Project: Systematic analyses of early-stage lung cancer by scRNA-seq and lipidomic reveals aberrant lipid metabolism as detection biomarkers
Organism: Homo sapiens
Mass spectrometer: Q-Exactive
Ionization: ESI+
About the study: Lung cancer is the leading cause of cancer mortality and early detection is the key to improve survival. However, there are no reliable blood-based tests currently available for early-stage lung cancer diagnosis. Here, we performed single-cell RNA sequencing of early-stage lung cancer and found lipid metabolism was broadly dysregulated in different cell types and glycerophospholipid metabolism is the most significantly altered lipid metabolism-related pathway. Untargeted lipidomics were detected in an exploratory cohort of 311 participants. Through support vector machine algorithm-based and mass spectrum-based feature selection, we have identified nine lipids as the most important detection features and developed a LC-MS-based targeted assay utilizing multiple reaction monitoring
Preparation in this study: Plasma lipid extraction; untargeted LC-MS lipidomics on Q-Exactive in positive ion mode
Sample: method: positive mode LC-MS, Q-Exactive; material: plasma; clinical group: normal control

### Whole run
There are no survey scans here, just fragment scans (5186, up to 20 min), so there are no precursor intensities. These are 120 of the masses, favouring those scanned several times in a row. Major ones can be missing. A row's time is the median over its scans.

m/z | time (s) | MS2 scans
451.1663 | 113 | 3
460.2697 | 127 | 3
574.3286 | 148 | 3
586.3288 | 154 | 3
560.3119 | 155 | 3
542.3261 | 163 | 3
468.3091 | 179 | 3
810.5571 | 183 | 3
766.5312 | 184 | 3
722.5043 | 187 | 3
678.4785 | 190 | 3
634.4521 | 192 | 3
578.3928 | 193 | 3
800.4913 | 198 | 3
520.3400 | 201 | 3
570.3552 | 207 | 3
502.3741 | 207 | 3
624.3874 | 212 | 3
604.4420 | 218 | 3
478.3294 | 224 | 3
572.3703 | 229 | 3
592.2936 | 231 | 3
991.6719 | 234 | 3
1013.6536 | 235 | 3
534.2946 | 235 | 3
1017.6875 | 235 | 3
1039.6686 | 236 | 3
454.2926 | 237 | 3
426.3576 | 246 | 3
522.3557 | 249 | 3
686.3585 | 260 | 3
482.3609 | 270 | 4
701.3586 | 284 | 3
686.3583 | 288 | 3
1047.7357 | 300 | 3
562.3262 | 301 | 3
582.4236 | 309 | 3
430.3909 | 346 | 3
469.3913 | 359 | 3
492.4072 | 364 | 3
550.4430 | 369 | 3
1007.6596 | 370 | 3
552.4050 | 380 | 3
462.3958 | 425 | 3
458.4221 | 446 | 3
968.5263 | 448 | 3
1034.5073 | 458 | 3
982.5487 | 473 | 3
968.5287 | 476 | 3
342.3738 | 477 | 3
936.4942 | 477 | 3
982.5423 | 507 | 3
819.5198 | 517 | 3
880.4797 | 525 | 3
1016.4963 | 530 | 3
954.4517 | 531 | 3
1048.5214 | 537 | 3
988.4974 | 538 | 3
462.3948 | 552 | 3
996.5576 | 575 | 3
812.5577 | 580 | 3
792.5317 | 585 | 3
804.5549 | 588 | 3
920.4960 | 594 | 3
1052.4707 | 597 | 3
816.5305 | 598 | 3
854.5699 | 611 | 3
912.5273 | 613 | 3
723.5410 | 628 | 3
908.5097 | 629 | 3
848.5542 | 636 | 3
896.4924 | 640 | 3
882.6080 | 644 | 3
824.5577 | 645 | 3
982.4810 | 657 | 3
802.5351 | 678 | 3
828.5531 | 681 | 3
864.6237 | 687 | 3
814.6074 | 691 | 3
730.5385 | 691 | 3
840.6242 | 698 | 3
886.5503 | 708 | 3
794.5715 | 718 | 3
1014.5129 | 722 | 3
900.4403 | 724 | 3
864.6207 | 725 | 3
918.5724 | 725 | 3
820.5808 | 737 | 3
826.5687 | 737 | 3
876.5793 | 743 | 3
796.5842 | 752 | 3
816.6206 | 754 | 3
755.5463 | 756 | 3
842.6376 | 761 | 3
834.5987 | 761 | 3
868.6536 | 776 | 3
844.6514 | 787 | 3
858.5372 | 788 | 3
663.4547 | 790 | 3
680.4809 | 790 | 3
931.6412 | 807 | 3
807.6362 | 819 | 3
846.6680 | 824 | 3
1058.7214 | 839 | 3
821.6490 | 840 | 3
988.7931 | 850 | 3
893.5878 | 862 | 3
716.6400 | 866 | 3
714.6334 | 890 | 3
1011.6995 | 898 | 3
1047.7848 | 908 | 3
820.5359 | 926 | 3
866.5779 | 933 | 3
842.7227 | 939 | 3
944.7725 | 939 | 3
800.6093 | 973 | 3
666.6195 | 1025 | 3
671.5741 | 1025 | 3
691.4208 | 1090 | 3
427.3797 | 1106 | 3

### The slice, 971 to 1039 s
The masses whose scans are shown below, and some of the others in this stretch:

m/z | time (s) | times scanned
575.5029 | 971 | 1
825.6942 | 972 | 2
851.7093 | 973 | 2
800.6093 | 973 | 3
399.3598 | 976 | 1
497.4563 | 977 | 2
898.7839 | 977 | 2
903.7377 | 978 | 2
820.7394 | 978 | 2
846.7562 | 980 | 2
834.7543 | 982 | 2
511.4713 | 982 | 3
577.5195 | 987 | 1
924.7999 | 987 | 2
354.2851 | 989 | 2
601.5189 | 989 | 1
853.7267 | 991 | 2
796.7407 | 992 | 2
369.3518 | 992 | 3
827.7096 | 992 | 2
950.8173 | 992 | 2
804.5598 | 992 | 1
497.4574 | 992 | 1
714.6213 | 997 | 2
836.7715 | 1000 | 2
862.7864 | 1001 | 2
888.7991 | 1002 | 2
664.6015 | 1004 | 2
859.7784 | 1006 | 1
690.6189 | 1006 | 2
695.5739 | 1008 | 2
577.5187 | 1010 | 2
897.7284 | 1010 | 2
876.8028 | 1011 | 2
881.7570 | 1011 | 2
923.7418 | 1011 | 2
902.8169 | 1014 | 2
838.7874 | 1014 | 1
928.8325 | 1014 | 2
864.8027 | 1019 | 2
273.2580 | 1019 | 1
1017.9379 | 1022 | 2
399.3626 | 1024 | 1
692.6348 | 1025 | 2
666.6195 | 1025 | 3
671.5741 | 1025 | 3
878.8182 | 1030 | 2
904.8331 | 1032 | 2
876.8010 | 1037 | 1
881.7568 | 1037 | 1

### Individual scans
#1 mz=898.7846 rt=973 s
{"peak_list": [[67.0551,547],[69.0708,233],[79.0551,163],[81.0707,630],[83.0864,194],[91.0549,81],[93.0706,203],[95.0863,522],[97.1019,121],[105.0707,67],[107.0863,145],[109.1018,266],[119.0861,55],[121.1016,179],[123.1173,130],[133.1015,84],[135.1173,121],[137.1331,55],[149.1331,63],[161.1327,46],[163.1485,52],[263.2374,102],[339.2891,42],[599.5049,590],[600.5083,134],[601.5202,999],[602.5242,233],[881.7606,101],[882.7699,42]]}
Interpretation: Lipid: TG 54:5 (C57H100O6, [M+NH4]+).
Assigned peaks:
m/z 67.0551 C5H7+
m/z 69.0708 C5H9+
m/z 79.0551 C6H7+
m/z 81.0707 C6H9+
m/z 83.0864 C6H11+
m/z 91.0549 C7H7+
m/z 93.0706 C7H9+
m/z 95.0863 C7H11+
m/z 97.1019 C7H13+
m/z 105.0707 C8H9+
m/z 107.0863 C8H11+
m/z 109.1018 C8H13+
m/z 119.0861 C9H11+
m/z 121.1016 C9H13+
m/z 123.1173 C9H15+
m/z 133.1015 C10H13+
m/z 135.1173 C10H15+
m/z 137.1331 C10H17+
m/z 149.1331 C11H17+
m/z 161.1327 C12H17+
m/z 163.1485 C12H19+
m/z 263.2374 C18H31O+
m/z 339.2891 C21H39O3+
m/z 599.5049 C39H67O4+
m/z 601.5202 C39H69O4+
m/z 881.7606 C57H101O6+

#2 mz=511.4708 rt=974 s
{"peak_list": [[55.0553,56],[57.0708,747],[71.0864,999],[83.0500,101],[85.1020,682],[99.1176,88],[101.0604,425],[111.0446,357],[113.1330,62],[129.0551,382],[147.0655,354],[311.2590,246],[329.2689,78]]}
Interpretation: Ion formula C32H63O4+; adduct and structure open. Estimated probability 0.99.
Assigned peaks:
m/z 55.0553 C4H7+
m/z 57.0708 C4H9+
m/z 71.0864 C5H11+
m/z 83.0500 C5H7O+
m/z 85.1020 C6H13+
m/z 99.1176 C7H15+
m/z 101.0604 C5H9O2+
m/z 111.0446 C6H7O2+
m/z 113.1330 C8H17+
m/z 129.0551 C6H9O3+
m/z 147.0655 C6H11O4+
m/z 311.2590 C19H35O3+
m/z 329.2689 C19H37O4+

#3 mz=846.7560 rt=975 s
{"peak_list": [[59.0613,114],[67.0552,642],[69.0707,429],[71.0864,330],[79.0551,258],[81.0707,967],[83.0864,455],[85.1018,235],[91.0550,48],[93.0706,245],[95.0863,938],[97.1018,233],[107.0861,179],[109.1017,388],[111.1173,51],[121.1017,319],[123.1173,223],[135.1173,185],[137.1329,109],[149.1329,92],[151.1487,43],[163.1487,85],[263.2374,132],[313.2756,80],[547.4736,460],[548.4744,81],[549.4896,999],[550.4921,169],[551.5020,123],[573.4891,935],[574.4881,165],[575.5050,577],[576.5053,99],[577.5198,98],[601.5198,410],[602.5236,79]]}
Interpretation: triacylglycerol; TG 50:3; C53H96O6; [M+NH4]+. Sum composition; the individual chains are not resolved.
Assigned peaks:
m/z 67.0552 C5H7+
m/z 69.0707 C5H9+
m/z 71.0864 C5H11+
m/z 79.0551 C6H7+
m/z 81.0707 C6H9+
m/z 83.0864 C6H11+
m/z 85.1018 C6H13+
m/z 91.0550 C7H7+
m/z 93.0706 C7H9+
m/z 95.0863 C7H11+
m/z 97.1018 C7H13+
m/z 107.0861 C8H11+
m/z 109.1017 C8H13+
m/z 111.1173 C8H15+
m/z 121.1017 C9H13+
m/z 123.1173 C9H15+
m/z 135.1173 C10H15+
m/z 137.1329 C10H17+
m/z 149.1329 C11H17+
m/z 151.1487 C11H19+
m/z 163.1487 C12H19+
m/z 263.2374 C18H31O+
m/z 313.2756 C19H37O3+
m/z 547.4736 C35H63O4+
m/z 549.4896 C35H65O4+
m/z 573.4891 C37H65O4+
m/z 574.4881 C36H64NO4+
m/z 575.5050 C37H67O4+
m/z 576.5053 C36H66NO4+
m/z 577.5198 C37H69O4+
m/z 601.5198 C39H69O4+

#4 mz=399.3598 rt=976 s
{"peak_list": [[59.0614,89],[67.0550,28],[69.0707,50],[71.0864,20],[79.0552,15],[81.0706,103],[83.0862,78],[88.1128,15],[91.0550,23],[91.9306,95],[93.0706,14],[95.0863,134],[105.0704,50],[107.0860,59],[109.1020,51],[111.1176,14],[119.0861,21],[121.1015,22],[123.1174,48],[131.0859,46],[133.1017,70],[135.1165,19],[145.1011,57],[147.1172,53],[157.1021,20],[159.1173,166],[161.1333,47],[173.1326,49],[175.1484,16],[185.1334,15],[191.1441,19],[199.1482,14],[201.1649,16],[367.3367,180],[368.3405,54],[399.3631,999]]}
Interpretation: Ion formula C28H47O+; adduct and structure open. Estimated probability 0.99.
Assigned peaks:
m/z 67.0550 C5H7+
m/z 69.0707 C5H9+
m/z 71.0864 C5H11+
m/z 79.0552 C6H7+
m/z 81.0706 C6H9+
m/z 83.0862 C6H11+
m/z 91.0550 C7H7+
m/z 93.0706 C7H9+
m/z 95.0863 C7H11+
m/z 105.0704 C8H9+
m/z 107.0860 C8H11+
m/z 109.1020 C8H13+
m/z 111.1176 C8H15+
m/z 119.0861 C9H11+
m/z 121.1015 C9H13+
m/z 123.1174 C9H15+
m/z 131.0859 C10H11+
m/z 133.1017 C10H13+
m/z 135.1165 C10H15+
m/z 145.1011 C11H13+
m/z 147.1172 C11H15+
m/z 157.1021 C12H13+
m/z 159.1173 C12H15+
m/z 161.1333 C12H17+
m/z 173.1326 C13H17+
m/z 175.1484 C13H19+
m/z 185.1334 C14H17+
m/z 191.1441 C13H19O+
m/z 199.1482 C15H19+
m/z 201.1649 C15H21+
m/z 367.3367 C27H43+
m/z 399.3631 C28H47O+ (precursor)
Ranked candidates for C28H46O [M+H]+:
COC1CCC2(C)C(=CC=C3C2CCC2(C)C3CCC2C(C)CCCC(C)C)C1: 0.25
C=C1CCC(OC)CC1=CC=C1CCCC2(C)C1CCC2C(C)CCCC(C)C: 0.06
COC1CC2C3CCC(C(C)CC=CC(C)C)C3(C)CCC2C2(C)CCC3CC312: 0.04
not listed: 0.65

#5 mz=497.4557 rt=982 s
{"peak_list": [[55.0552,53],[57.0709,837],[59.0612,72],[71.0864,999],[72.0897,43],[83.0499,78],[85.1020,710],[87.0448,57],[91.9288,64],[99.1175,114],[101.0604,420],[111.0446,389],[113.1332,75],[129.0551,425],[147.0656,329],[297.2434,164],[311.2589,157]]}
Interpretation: Ion formula C31H61O4+; adduct and structure open. Estimated probability 0.99.
Assigned peaks:
m/z 55.0552 C4H7+
m/z 57.0709 C4H9+
m/z 71.0864 C5H11+
m/z 83.0499 C5H7O+
m/z 85.1020 C6H13+
m/z 87.0448 C4H7O2+
m/z 99.1175 C7H15+
m/z 101.0604 C5H9O2+
m/z 111.0446 C6H7O2+
m/z 113.1332 C8H17+
m/z 129.0551 C6H9O3+
m/z 147.0656 C6H11O4+
m/z 297.2434 C18H33O3+
m/z 311.2589 C19H35O3+

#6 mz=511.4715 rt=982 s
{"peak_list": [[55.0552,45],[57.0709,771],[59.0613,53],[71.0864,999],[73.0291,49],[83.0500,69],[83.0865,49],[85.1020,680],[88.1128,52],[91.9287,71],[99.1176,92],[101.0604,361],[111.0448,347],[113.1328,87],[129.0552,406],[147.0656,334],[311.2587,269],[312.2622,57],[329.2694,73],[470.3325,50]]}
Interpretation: Ion formula C32H63O4+; adduct and structure open. Estimated probability 0.99.
Assigned peaks:
m/z 55.0552 C4H7+
m/z 57.0709 C4H9+
m/z 71.0864 C5H11+
m/z 73.0291 C3H5O2+
m/z 83.0500 C5H7O+
m/z 83.0865 C6H11+
m/z 85.1020 C6H13+
m/z 99.1176 C7H15+
m/z 101.0604 C5H9O2+
m/z 111.0448 C6H7O2+
m/z 113.1328 C8H17+
m/z 129.0552 C6H9O3+
m/z 147.0656 C6H11O4+
m/z 311.2587 C19H35O3+
m/z 329.2694 C19H37O4+

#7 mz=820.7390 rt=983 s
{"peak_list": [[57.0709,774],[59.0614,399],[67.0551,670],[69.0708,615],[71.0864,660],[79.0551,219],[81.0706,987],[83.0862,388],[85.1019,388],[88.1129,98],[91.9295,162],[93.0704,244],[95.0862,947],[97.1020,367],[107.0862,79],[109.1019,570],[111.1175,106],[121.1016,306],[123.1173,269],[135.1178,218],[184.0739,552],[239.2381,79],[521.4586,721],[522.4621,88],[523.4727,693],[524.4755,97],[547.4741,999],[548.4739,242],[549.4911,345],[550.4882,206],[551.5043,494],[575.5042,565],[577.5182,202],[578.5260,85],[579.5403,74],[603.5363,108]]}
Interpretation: Formula only (level 4): ion C51H98NO6+; adduct uncertain.
Assigned peaks:
m/z 57.0709 C4H9+
m/z 67.0551 C5H7+
m/z 69.0708 C5H9+
m/z 71.0864 C5H11+
m/z 79.0551 C6H7+
m/z 81.0706 C6H9+
m/z 83.0862 C6H11+
m/z 85.1019 C6H13+
m/z 88.1129 C5H14N+
m/z 93.0704 C7H9+
m/z 95.0862 C7H11+
m/z 97.1020 C7H13+
m/z 107.0862 C8H11+
m/z 109.1019 C8H13+
m/z 111.1175 C8H15+
m/z 121.1016 C9H13+
m/z 123.1173 C9H15+
m/z 135.1178 C10H15+
m/z 239.2381 C16H31O+
m/z 521.4586 C33H61O4+
m/z 523.4727 C33H63O4+
m/z 547.4741 C35H63O4+
m/z 548.4739 C34H62NO4+
m/z 549.4911 C35H65O4+
m/z 550.4882 C34H64NO4+
m/z 551.5043 C35H67O4+
m/z 575.5042 C37H67O4+
m/z 577.5182 C37H69O4+
m/z 579.5403 C37H71O4+
m/z 603.5363 C39H71O4+

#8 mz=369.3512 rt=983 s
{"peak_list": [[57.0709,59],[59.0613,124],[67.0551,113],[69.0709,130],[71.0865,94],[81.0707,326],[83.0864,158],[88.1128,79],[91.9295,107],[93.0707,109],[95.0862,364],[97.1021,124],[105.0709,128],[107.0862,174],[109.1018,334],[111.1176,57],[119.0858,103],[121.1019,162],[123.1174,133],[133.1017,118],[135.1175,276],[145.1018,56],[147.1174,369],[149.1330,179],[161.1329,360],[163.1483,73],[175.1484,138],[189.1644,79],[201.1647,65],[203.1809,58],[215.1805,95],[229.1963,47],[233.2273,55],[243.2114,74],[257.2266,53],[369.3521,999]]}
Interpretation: Ion formula C27H45+; adduct and structure open. Possibly formed in the source. Estimated probability 1.00.
Assigned peaks:
m/z 57.0709 C4H9+
m/z 67.0551 C5H7+
m/z 69.0709 C5H9+
m/z 71.0865 C5H11+
m/z 81.0707 C6H9+
m/z 83.0864 C6H11+
m/z 93.0707 C7H9+
m/z 95.0862 C7H11+
m/z 97.1021 C7H13+
m/z 105.0709 C8H9+
m/z 107.0862 C8H11+
m/z 109.1018 C8H13+
m/z 111.1176 C8H15+
m/z 119.0858 C9H11+
m/z 121.1019 C9H13+
m/z 123.1174 C9H15+
m/z 133.1017 C10H13+
m/z 135.1175 C10H15+
m/z 145.1018 C11H13+
m/z 147.1174 C11H15+
m/z 149.1330 C11H17+
m/z 161.1329 C12H17+
m/z 163.1483 C12H19+
m/z 175.1484 C13H19+
m/z 189.1644 C14H21+
m/z 201.1647 C15H21+
m/z 203.1809 C15H23+
m/z 215.1805 C16H23+
m/z 229.1963 C17H25+
m/z 233.2273 C17H29+
m/z 243.2114 C18H27+
m/z 257.2266 C19H29+
m/z 369.3521 C27H45+ (precursor)

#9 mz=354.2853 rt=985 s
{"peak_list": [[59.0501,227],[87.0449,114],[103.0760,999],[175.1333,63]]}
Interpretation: Ion C17H40NO6+, likely [M+NH4]+ of C17H36O6; structure open. Estimated probability 0.95.
Assigned peaks:
m/z 59.0501 C3H7O+
m/z 87.0449 C4H7O2+
m/z 103.0760 C5H11O2+
m/z 175.1333 C9H19O3+
Ranked candidates for C17H36O6 [M+NH4]+:
CCCCOCCOCCOCOCCOCCOCCCC: 0.42
not listed: 0.58

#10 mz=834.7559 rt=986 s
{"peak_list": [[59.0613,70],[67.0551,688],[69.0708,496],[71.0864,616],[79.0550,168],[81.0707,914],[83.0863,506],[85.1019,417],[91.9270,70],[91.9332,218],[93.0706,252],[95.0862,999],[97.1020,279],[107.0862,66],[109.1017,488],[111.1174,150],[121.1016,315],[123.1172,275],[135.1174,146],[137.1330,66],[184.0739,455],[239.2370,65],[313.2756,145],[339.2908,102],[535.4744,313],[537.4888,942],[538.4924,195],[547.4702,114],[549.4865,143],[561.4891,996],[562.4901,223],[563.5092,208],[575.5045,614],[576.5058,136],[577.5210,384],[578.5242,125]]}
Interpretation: Precursor ion composition C52H100NO6+; no structure assigned.
Assigned peaks:
m/z 67.0551 C5H7+
m/z 69.0708 C5H9+
m/z 71.0864 C5H11+
m/z 79.0550 C6H7+
m/z 81.0707 C6H9+
m/z 83.0863 C6H11+
m/z 85.1019 C6H13+
m/z 93.0706 C7H9+
m/z 95.0862 C7H11+
m/z 97.1020 C7H13+
m/z 107.0862 C8H11+
m/z 109.1017 C8H13+
m/z 111.1174 C8H15+
m/z 121.1016 C9H13+
m/z 123.1172 C9H15+
m/z 135.1174 C10H15+
m/z 137.1330 C10H17+
m/z 239.2370 C16H31O+
m/z 313.2756 C19H37O3+
m/z 339.2908 C21H39O3+
m/z 535.4744 C34H63O4+
m/z 537.4888 C34H65O4+
m/z 561.4891 C36H65O4+
m/z 563.5092 C36H67O4+
m/z 575.5045 C37H67O4+
m/z 577.5210 C37H69O4+

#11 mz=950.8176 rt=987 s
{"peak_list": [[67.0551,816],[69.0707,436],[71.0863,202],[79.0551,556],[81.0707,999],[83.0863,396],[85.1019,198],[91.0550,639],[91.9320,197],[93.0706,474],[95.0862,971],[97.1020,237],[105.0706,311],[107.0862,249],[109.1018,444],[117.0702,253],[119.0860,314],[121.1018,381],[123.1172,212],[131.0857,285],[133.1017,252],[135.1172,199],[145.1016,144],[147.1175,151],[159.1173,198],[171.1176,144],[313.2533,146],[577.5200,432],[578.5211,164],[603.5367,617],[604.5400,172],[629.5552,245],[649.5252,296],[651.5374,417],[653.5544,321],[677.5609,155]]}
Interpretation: triacylglycerol; TG 58:7; C61H104O6; [M+NH4]+.
Assigned peaks:
m/z 67.0551 C5H7+
m/z 69.0707 C5H9+
m/z 71.0863 C5H11+
m/z 79.0551 C6H7+
m/z 81.0707 C6H9+
m/z 83.0863 C6H11+
m/z 85.1019 C6H13+
m/z 91.0550 C7H7+
m/z 93.0706 C7H9+
m/z 95.0862 C7H11+
m/z 97.1020 C7H13+
m/z 105.0706 C8H9+
m/z 107.0862 C8H11+
m/z 109.1018 C8H13+
m/z 117.0702 C9H9+
m/z 119.0860 C9H11+
m/z 121.1018 C9H13+
m/z 123.1172 C9H15+
m/z 131.0857 C10H11+
m/z 133.1017 C10H13+
m/z 135.1172 C10H15+
m/z 145.1016 C11H13+
m/z 147.1175 C11H15+
m/z 159.1173 C12H15+
m/z 171.1176 C13H15+
m/z 313.2533 C22H33O+
m/z 577.5200 C37H69O4+
m/z 603.5367 C39H71O4+
m/z 629.5552 C41H73O4+
m/z 649.5252 C43H69O4+
m/z 651.5374 C43H71O4+
m/z 653.5544 C43H73O4+

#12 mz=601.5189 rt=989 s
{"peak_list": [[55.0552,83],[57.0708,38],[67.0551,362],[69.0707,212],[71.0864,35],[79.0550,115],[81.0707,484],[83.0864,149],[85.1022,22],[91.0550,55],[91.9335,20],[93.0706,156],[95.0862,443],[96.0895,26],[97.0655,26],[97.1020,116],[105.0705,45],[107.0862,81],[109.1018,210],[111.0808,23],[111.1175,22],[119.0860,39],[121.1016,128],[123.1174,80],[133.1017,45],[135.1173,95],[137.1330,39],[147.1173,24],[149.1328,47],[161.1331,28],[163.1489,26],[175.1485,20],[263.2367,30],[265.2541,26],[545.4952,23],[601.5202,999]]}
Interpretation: Ion C39H69O4+, likely [M+H-H2O]+ of C39H70O5; structure open. Estimated probability 0.91. Class: Glycerolipids.
Assigned peaks:
m/z 55.0552 C4H7+
m/z 57.0708 C4H9+
m/z 67.0551 C5H7+
m/z 69.0707 C5H9+
m/z 71.0864 C5H11+
m/z 79.0550 C6H7+
m/z 81.0707 C6H9+
m/z 83.0864 C6H11+
m/z 85.1022 C6H13+
m/z 91.0550 C7H7+
m/z 93.0706 C7H9+
m/z 95.0862 C7H11+
m/z 97.0655 C6H9O+
m/z 97.1020 C7H13+
m/z 105.0705 C8H9+
m/z 107.0862 C8H11+
m/z 109.1018 C8H13+
m/z 111.0808 C7H11O+
m/z 111.1175 C8H15+
m/z 119.0860 C9H11+
m/z 121.1016 C9H13+
m/z 123.1174 C9H15+
m/z 133.1017 C10H13+
m/z 135.1173 C10H15+
m/z 137.1330 C10H17+
m/z 147.1173 C11H15+
m/z 149.1328 C11H17+
m/z 161.1331 C12H17+
m/z 163.1489 C12H19+
m/z 175.1485 C13H19+
m/z 263.2367 C18H31O+
m/z 265.2541 C18H33O+
m/z 545.4952 C36H65O3+
m/z 601.5202 C39H69O4+ (precursor)

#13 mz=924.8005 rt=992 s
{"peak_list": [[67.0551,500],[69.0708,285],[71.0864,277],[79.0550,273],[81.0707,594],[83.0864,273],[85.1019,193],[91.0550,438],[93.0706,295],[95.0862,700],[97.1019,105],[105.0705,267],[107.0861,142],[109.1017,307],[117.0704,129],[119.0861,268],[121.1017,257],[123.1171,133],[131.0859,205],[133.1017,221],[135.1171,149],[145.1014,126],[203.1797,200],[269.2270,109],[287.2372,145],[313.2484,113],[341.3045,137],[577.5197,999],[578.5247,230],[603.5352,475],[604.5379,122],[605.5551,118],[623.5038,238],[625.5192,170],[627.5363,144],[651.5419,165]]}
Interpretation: Level 3: TG 56:6 | C59H102O6 | [M+NH4]+.
Assigned peaks:
m/z 67.0551 C5H7+
m/z 69.0708 C5H9+
m/z 71.0864 C5H11+
m/z 79.0550 C6H7+
m/z 81.0707 C6H9+
m/z 83.0864 C6H11+
m/z 85.1019 C6H13+
m/z 91.0550 C7H7+
m/z 93.0706 C7H9+
m/z 95.0862 C7H11+
m/z 97.1019 C7H13+
m/z 105.0705 C8H9+
m/z 107.0861 C8H11+
m/z 109.1017 C8H13+
m/z 117.0704 C9H9+
m/z 119.0861 C9H11+
m/z 121.1017 C9H13+
m/z 123.1171 C9H15+
m/z 131.0859 C10H11+
m/z 133.1017 C10H13+
m/z 135.1171 C10H15+
m/z 145.1014 C11H13+
m/z 203.1797 C15H23+
m/z 269.2270 C20H29+
m/z 287.2372 C20H31O+
m/z 341.3045 C21H41O3+
m/z 577.5197 C37H69O4+
m/z 603.5352 C39H71O4+
m/z 605.5551 C39H73O4+
m/z 623.5038 C41H67O4+
m/z 625.5192 C41H69O4+
m/z 627.5363 C41H71O4+
m/z 651.5419 C43H71O4+

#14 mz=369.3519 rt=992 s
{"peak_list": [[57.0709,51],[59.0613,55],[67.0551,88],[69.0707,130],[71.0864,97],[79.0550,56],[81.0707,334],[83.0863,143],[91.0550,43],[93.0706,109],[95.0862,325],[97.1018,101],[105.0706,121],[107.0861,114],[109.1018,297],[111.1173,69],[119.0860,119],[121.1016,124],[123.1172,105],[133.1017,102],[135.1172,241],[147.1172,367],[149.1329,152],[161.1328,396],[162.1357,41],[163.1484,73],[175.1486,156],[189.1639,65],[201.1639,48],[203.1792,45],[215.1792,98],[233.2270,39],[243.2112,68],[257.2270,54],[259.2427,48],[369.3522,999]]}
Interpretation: Ion formula C27H45+; adduct and structure open. Estimated probability 1.00. Class: Steroids and steroid derivatives.
Assigned peaks:
m/z 57.0709 C4H9+
m/z 67.0551 C5H7+
m/z 69.0707 C5H9+
m/z 71.0864 C5H11+
m/z 79.0550 C6H7+
m/z 81.0707 C6H9+
m/z 83.0863 C6H11+
m/z 91.0550 C7H7+
m/z 93.0706 C7H9+
m/z 95.0862 C7H11+
m/z 97.1018 C7H13+
m/z 105.0706 C8H9+
m/z 107.0861 C8H11+
m/z 109.1018 C8H13+
m/z 111.1173 C8H15+
m/z 119.0860 C9H11+
m/z 121.1016 C9H13+
m/z 123.1172 C9H15+
m/z 133.1017 C10H13+
m/z 135.1172 C10H15+
m/z 147.1172 C11H15+
m/z 149.1329 C11H17+
m/z 161.1328 C12H17+
m/z 163.1484 C12H19+
m/z 175.1486 C13H19+
m/z 189.1639 C14H21+
m/z 201.1639 C15H21+
m/z 203.1792 C15H23+
m/z 215.1792 C16H23+
m/z 233.2270 C17H29+
m/z 243.2112 C18H27+
m/z 257.2270 C19H29+
m/z 259.2427 C19H31+
m/z 369.3522 C27H45+ (precursor)

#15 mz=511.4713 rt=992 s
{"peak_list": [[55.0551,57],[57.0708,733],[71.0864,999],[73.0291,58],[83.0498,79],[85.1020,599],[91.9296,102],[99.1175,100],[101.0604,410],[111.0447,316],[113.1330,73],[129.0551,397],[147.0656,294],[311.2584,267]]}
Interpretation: Ion formula C32H63O4+; adduct and structure open. Estimated probability 0.99. Class: Fatty Acyls.
Assigned peaks:
m/z 55.0551 C4H7+
m/z 57.0708 C4H9+
m/z 71.0864 C5H11+
m/z 73.0291 C3H5O2+
m/z 83.0498 C5H7O+
m/z 85.1020 C6H13+
m/z 99.1175 C7H15+
m/z 101.0604 C5H9O2+
m/z 111.0447 C6H7O2+
m/z 113.1330 C8H17+
m/z 129.0551 C6H9O3+
m/z 147.0656 C6H11O4+
m/z 311.2584 C19H35O3+

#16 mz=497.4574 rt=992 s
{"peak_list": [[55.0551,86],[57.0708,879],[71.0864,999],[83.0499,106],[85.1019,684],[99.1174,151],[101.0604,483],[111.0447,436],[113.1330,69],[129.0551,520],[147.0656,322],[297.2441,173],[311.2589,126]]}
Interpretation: Ion formula C31H61O4+; adduct and structure open. Estimated probability 0.99. Class: Fatty Acyls.
Assigned peaks:
m/z 55.0551 C4H7+
m/z 57.0708 C4H9+
m/z 71.0864 C5H11+
m/z 83.0499 C5H7O+
m/z 85.1019 C6H13+
m/z 99.1174 C7H15+
m/z 101.0604 C5H9O2+
m/z 111.0447 C6H7O2+
m/z 113.1330 C8H17+
m/z 129.0551 C6H9O3+
m/z 147.0656 C6H11O4+
m/z 297.2441 C18H33O3+
m/z 311.2589 C19H35O3+

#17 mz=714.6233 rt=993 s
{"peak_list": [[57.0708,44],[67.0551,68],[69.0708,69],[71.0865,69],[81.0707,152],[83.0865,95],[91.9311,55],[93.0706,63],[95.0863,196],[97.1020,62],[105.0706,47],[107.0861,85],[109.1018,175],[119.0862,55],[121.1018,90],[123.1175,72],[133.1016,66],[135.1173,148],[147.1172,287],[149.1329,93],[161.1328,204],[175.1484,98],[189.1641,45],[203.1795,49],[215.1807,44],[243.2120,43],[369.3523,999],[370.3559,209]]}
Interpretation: Tentative: CE 22:6 (C49H76O2, [M+NH4]+).
Assigned peaks:
m/z 81.0707 C6H9+
m/z 83.0865 C6H11+
m/z 93.0706 C7H9+
m/z 95.0863 C7H11+
m/z 97.1020 C7H13+
m/z 105.0706 C8H9+
m/z 107.0861 C8H11+
m/z 109.1018 C8H13+
m/z 119.0862 C9H11+
m/z 121.1018 C9H13+
m/z 123.1175 C9H15+
m/z 133.1016 C10H13+
m/z 135.1173 C10H15+
m/z 147.1172 C11H15+
m/z 149.1329 C11H17+
m/z 161.1328 C12H17+
m/z 175.1484 C13H19+
m/z 189.1641 C14H21+
m/z 203.1795 C15H23+
m/z 215.1807 C16H23+
m/z 243.2120 C18H27+
m/z 369.3523 C27H45+

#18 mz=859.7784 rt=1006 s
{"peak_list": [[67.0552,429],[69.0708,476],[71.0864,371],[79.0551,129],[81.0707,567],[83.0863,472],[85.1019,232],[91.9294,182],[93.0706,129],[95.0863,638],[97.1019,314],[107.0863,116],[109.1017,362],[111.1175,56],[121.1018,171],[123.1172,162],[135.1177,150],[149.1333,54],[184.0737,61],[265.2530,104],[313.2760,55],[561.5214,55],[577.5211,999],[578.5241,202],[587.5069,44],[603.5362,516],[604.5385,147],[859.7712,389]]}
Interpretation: Ion C55H103O6+, likely [M+H]+ of C55H102O6; structure open. Estimated probability 0.99.
Assigned peaks:
m/z 67.0552 C5H7+
m/z 69.0708 C5H9+
m/z 71.0864 C5H11+
m/z 79.0551 C6H7+
m/z 81.0707 C6H9+
m/z 83.0863 C6H11+
m/z 85.1019 C6H13+
m/z 93.0706 C7H9+
m/z 95.0863 C7H11+
m/z 97.1019 C7H13+
m/z 107.0863 C8H11+
m/z 109.1017 C8H13+
m/z 111.1175 C8H15+
m/z 121.1018 C9H13+
m/z 123.1172 C9H15+
m/z 135.1177 C10H15+
m/z 149.1333 C11H17+
m/z 265.2530 C18H33O+
m/z 313.2760 C19H37O3+
m/z 577.5211 C37H69O4+
m/z 587.5069 C38H67O4+
m/z 603.5362 C39H71O4+
m/z 859.7712 C55H103O6+ (precursor)

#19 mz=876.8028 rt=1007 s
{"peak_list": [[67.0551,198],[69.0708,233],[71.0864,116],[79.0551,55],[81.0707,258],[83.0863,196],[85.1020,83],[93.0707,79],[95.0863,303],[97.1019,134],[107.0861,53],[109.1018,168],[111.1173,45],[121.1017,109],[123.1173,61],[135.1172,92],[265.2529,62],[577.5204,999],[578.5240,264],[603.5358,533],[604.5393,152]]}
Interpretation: Elutes with scan 18, and the two masses fit one molecule, C55H102O6, as [M+H]+ there and [M+NH4]+ here. [M+NH4]+ of TG 52:2, C55H102O6 (rule-based lipid annotation).
Assigned peaks:
m/z 67.0551 C5H7+
m/z 69.0708 C5H9+
m/z 71.0864 C5H11+
m/z 79.0551 C6H7+
m/z 81.0707 C6H9+
m/z 83.0863 C6H11+
m/z 85.1020 C6H13+
m/z 93.0707 C7H9+
m/z 95.0863 C7H11+
m/z 97.1019 C7H13+
m/z 107.0861 C8H11+
m/z 109.1018 C8H13+
m/z 111.1173 C8H15+
m/z 121.1017 C9H13+
m/z 123.1173 C9H15+
m/z 135.1172 C10H15+
m/z 265.2529 C18H33O+
m/z 577.5204 C37H69O4+
m/z 603.5358 C39H71O4+

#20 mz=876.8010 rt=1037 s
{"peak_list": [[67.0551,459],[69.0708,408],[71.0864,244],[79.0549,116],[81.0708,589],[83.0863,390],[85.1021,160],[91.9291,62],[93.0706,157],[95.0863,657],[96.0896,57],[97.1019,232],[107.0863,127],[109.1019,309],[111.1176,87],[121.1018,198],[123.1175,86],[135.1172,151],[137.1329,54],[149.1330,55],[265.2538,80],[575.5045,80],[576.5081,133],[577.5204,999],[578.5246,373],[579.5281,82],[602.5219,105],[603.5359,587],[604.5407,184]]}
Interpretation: Level 3: TG 52:2 | C55H102O6 | [M+NH4]+.
Assigned peaks:
m/z 67.0551 C5H7+
m/z 69.0708 C5H9+
m/z 71.0864 C5H11+
m/z 79.0549 C6H7+
m/z 81.0708 C6H9+
m/z 83.0863 C6H11+
m/z 85.1021 C6H13+
m/z 93.0706 C7H9+
m/z 95.0863 C7H11+
m/z 97.1019 C7H13+
m/z 107.0863 C8H11+
m/z 109.1019 C8H13+
m/z 111.1176 C8H15+
m/z 121.1018 C9H13+
m/z 123.1175 C9H15+
m/z 135.1172 C10H15+
m/z 137.1329 C10H17+
m/z 149.1330 C11H17+
m/z 265.2538 C18H33O+
m/z 575.5045 C37H67O4+
m/z 577.5204 C37H69O4+
m/z 603.5359 C39H71O4+

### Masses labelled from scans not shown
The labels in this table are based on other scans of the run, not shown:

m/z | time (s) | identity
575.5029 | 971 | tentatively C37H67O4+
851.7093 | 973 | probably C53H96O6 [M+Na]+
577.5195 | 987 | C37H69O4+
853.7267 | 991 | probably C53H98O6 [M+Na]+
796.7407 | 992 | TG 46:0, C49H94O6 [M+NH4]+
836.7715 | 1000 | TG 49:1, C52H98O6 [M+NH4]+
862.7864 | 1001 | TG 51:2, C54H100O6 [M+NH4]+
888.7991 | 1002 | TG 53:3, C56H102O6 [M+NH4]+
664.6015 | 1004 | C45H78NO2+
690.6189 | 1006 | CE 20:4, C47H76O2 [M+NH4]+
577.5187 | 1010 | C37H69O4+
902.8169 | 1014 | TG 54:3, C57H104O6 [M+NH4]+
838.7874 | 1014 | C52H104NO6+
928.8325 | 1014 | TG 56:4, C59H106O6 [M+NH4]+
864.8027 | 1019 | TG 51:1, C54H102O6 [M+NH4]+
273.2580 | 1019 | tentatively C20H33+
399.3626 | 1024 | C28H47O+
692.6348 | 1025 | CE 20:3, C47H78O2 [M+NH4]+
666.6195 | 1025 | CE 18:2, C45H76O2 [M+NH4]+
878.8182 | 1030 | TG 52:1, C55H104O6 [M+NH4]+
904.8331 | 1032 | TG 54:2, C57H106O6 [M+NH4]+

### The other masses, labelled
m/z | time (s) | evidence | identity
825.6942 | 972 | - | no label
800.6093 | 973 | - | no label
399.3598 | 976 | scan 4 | C28H47O+
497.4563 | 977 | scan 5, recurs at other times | C31H61O4+ (perhaps background, or a peak's tail)
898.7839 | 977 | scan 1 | TG 54:5, C57H100O6 [M+NH4]+
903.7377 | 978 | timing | probably [M+Na]+ of the molecule that gives 898.7839 (TG 54:5)
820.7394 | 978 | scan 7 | C51H98NO6+
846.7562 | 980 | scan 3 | TG 50:3, C53H96O6 [M+NH4]+
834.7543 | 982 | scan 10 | C52H100NO6+
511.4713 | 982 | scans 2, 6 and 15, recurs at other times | C32H63O4+ (perhaps background, or a peak's tail)
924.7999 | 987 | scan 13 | TG 56:6, C59H102O6 [M+NH4]+
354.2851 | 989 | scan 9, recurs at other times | probably C17H36O6 [M+NH4]+ (perhaps background, or a peak's tail)
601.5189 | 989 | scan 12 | probably C39H70O5 [M+H-H2O]+
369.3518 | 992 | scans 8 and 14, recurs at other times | C27H45+ (perhaps background, or a peak's tail)
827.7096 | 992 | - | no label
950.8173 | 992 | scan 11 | TG 58:7, C61H104O6 [M+NH4]+
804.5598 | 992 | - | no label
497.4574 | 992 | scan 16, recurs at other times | C31H61O4+ (perhaps background, or a peak's tail)
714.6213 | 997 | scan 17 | tentatively CE 22:6 or an isomer, C49H76O2 [M+NH4]+
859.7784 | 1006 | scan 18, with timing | probably [M+H]+ of the molecule that gives 876.8028 (TG 52:2)
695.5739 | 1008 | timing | probably [M+Na]+ of the molecule that gives 690.6189 (CE 20:4)
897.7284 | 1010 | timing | probably [M+K]+ of the molecule that gives 876.8028 (TG 52:2)
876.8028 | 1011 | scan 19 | TG 52:2, C55H102O6 [M+NH4]+
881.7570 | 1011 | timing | probably [M+Na]+ of the molecule that gives 876.8028 (TG 52:2)
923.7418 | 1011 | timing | probably [M+K]+ of the molecule that gives 902.8169 (TG 54:3)
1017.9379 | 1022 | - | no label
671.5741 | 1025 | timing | probably [M+Na]+ of the molecule that gives 666.6195 (CE 18:2)
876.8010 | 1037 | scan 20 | TG 52:2, C55H102O6 [M+NH4]+
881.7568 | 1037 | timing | probably [M+Na]+ of the molecule that gives 876.8010 (TG 52:2)

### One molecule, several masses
- At 977 s, 2 masses probably come from one molecule, TG 54:5 (C57H100O6): 898.7839 [M+NH4]+ and 903.7377 [M+Na]+.
- At 1006 s, 2 masses probably come from one molecule, CE 20:4 (C47H76O2): 690.6189 [M+NH4]+ and 695.5739 [M+Na]+.
- At 1011 s, 4 masses probably come from one molecule, TG 52:2 (C55H102O6): 876.8028 [M+NH4]+, 859.7784 [M+H]+, 881.7570 [M+Na]+ and 897.7284 [M+K]+.
- At 1014 s, 2 masses probably come from one molecule, TG 54:3 (C57H104O6): 902.8169 [M+NH4]+ and 923.7418 [M+K]+.
- At 1025 s, 2 masses probably come from one molecule, CE 18:2 (C45H76O2): 666.6195 [M+NH4]+ and 671.5741 [M+Na]+.
- At 1037 s, 2 masses probably come from one molecule, TG 52:2 (C55H102O6): 876.8010 [M+NH4]+ and 881.7568 [M+Na]+.